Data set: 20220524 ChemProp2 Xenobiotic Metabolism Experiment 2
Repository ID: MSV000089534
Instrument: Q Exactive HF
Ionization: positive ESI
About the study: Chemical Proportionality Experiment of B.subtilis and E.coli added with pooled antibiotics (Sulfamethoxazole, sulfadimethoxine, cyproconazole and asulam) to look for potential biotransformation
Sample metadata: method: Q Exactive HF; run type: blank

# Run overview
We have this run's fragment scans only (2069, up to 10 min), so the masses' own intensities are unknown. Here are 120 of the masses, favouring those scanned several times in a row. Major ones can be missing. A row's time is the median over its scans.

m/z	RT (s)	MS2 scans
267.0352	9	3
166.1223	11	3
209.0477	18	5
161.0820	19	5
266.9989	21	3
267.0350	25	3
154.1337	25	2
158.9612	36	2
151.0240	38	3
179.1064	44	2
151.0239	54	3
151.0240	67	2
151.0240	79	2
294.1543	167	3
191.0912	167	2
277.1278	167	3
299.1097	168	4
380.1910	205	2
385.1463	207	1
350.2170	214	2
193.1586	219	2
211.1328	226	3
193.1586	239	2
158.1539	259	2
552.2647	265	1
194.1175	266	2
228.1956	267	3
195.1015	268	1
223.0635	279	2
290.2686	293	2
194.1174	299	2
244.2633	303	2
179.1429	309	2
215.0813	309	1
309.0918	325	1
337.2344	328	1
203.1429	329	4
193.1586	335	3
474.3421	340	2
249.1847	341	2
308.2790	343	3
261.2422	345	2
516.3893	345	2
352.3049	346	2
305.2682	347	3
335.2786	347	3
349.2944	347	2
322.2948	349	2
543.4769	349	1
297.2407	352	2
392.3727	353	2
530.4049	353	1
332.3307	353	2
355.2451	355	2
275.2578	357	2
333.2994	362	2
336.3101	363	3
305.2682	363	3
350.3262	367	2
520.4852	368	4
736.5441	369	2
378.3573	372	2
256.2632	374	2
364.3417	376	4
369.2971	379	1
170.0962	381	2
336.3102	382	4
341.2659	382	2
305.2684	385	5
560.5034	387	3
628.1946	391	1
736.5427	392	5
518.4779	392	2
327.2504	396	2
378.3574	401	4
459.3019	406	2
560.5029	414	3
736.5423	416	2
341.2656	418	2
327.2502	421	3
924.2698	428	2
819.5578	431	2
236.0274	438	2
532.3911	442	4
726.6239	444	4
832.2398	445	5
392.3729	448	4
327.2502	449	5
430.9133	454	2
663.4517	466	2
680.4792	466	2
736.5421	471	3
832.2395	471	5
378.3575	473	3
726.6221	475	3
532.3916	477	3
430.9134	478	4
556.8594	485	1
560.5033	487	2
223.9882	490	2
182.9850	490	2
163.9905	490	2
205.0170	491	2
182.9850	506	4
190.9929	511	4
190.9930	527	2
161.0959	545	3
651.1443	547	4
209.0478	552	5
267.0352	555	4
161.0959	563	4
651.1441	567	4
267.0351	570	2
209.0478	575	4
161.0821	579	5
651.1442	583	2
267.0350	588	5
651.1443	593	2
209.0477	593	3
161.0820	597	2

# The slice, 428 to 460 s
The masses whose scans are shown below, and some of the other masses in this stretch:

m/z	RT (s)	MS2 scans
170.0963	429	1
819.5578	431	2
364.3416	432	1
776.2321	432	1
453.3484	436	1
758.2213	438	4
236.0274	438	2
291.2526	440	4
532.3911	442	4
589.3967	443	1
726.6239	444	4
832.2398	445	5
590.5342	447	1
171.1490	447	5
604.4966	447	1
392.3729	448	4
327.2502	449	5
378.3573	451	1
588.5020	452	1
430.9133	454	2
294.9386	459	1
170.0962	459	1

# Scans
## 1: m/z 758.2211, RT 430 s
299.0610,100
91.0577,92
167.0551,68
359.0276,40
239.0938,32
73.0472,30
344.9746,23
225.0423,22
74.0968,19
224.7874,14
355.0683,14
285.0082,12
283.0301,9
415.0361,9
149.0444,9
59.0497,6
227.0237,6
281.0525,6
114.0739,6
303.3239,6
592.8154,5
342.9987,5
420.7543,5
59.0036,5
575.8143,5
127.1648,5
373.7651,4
Likely siloxane background ion. (p = 0.95)

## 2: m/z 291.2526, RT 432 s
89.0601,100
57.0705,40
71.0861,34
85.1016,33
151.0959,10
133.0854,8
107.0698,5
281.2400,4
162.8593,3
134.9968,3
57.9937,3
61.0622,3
[M+H]+ of C16H34O4; a weak lead is 2-[2-(2-decoxyethoxy)ethoxy]ethanol, CCCCCCCCCCOCCOCCOCCO or something close to it. (p = 0.53). Likely class: Organooxygen compounds.
Fragment ions: 151.0959: C6H15O4+ (C10H20 lost) | 107.0698: C4H11O3+ (C12H24O lost) | 85.1016: C6H13+ | 71.0861: C5H11+ | 57.0705: C4H9+

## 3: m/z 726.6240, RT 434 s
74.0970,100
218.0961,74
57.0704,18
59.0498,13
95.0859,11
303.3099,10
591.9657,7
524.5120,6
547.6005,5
Best formula C43H83NO7 as [M+H]+; not identified further.
Fragment ions: 95.0859: C7H11+ | 74.0970: C4H12N+ | 59.0498: C3H7O+ | 57.0704: C4H9+

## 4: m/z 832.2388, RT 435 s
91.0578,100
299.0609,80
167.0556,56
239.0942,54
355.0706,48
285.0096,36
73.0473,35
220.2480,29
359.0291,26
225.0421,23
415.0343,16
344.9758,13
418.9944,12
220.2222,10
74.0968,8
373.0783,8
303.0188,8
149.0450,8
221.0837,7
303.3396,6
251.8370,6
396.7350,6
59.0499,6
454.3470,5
Likely siloxane background ion. (p = 0.95)

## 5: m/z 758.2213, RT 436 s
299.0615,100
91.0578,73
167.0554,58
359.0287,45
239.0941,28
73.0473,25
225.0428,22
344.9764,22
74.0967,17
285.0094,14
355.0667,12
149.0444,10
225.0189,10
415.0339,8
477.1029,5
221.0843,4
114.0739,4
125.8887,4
Likely siloxane background ion. (p = 0.95)

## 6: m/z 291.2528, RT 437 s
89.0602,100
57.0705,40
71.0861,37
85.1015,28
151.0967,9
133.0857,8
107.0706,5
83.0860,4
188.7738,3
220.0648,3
[M+H]+ of C16H34O4; a weak lead is 2-[2-(2-decoxyethoxy)ethoxy]ethanol, CCCCCCCCCCOCCOCCOCCO or something close to it. (p = 0.54). Likely class: Organooxygen compounds.
Fragment ions: 151.0967: C6H15O4+ (C10H20 lost) | 107.0706: C4H11O3+ (C12H24O lost) | 85.1015: C6H13+ | 71.0861: C5H11+ | 57.0705: C4H9+

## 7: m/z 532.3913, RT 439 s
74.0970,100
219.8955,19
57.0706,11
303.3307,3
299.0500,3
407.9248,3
Fragments with one fitting formula: 74.0970 C4H12N+, 57.0706 C4H9+.

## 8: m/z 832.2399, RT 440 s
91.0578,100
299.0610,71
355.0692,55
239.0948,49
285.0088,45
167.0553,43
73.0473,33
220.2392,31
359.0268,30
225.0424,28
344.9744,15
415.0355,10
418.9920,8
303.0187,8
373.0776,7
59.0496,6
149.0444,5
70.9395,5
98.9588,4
Likely siloxane background ion. (p = 0.95)

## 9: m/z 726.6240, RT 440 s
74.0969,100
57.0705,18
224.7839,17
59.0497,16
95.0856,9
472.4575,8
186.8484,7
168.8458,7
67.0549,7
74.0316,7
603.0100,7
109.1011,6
Candidate ion formulas, none certain: C43H84NO7+, score 0.74. If right, neutral C43H83NO7, [M+H]+. Assuming C43H84NO7+: peaks explained: 109.1011 C8H13+, 95.0856 C7H11+, 74.0969 C4H12N+, 67.0549 C5H7+, 59.0497 C3H7O+, 57.0705 C4H9+.

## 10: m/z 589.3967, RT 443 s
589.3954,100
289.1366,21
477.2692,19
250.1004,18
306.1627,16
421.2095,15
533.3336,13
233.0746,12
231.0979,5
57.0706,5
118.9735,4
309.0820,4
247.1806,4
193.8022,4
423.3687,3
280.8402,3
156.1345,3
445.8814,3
[M+H]+ of C33H56N4OS2; best candidate, uncertain: CCCCCCCCSc1nc(Nc2cc(C(C)(C)C)c(O)c(C(C)(C)C)c2)nc(SCCCCCCCC)n1. (p = 0.69). Likely class: Thioethers.
Fragment ions: 589.3954: C33H57N4OS2+ (precursor) | 533.3336: C29H49N4OS2+ (C4H8 lost) | 421.2095: C21H33N4OS2+ (C12H24 lost) | 306.1627: C16H24N3OS+ | 289.1366: C16H21N2OS+ | 250.1004: C12H16N3OS+ | 247.1806: C15H23N2O+ | 233.0746: C12H13N2OS+ | 231.0979: C10H19N2S2+ | 118.9735: C2H3N2S2+ | 57.0706: C4H9+
Structure candidates for C33H56N4OS2 [M+H]+, most likely first: 69% CCCCCCCCSc1nc(Nc2cc(C(C)(C)C)c(O)c(C(C)(C)C)c2)nc(SCCCCCCCC)n1 | 31% something else

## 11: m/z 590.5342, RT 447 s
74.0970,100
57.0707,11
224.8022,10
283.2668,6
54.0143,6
Fragments with one fitting formula: 74.0970 C4H12N+. Candidate ion formulas, none certain: C34H72NO6+, score 0.19.

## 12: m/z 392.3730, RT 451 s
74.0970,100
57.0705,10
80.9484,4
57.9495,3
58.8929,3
Fragments with one fitting formula: 74.0970 C4H12N+, 57.0705 C4H9+.

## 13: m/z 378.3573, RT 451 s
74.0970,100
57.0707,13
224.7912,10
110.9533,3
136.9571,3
Best ion formula, uncertain: C21H48NO4+. (p = 0.62).
Fragment ions: 57.0707: C4H9+

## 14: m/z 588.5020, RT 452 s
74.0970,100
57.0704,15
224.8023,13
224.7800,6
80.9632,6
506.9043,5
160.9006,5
Best ion formula, uncertain: C34H70NO4S+. (p = 0.68).
Fragment ions: 80.9632: HO3S+ | 74.0970: C4H12N+ | 57.0704: C4H9+

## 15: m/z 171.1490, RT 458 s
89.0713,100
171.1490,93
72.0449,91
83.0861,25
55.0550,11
Ion C9H19N2O+, likely [M+H]+ of C9H18N2O; structure open. (p = 0.91).
Fragment ions: 171.1490: C9H19N2O+ (precursor) | 89.0713: C3H9N2O+ (C6H10 lost) | 83.0861: C6H11+ (C3H8N2O lost) | 72.0449: C3H6NO+ (C6H13N lost) | 55.0550: C4H7+ (C5H12N2O lost)
Structure candidates for C9H18N2O [M+H]+, most likely first: 28% 3-Cyclohexyl-1,1-dimethylurea, CN(C)C(=O)NC1CCCCC1 | 72% something else

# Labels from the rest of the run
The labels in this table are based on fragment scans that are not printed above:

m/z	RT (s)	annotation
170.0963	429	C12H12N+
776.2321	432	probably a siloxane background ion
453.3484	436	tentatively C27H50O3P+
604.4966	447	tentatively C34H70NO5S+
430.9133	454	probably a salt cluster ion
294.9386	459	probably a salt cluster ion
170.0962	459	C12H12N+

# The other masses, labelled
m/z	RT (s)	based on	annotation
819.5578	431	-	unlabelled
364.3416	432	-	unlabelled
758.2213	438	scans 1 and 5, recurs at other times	probably a siloxane background ion (perhaps background, or a peak's tail)
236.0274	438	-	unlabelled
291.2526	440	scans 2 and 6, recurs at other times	tentatively 2-[2-(2-decoxyethoxy)ethoxy]ethanol or an isomer, C16H34O4 [M+H]+, usually a lab contaminant (perhaps background, or a peak's tail)
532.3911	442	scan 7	unlabelled
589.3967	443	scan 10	tentatively CCCCCCCCSc1nc(Nc2cc(C(C)(C)C)c(O)c(C(C)(C)C)c2)nc(SCCCCCCCC)n1, C33H56N4OS2 [M+H]+, usually a lab contaminant
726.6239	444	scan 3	probably C43H83NO7 [M+H]+
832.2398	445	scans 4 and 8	probably a siloxane background ion
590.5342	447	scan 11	unlabelled
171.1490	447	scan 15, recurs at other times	probably C9H18N2O [M+H]+ (perhaps background, or a peak's tail)
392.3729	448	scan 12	unlabelled
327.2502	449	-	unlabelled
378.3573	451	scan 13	tentatively C21H48NO4+
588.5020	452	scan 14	tentatively C34H70NO4S+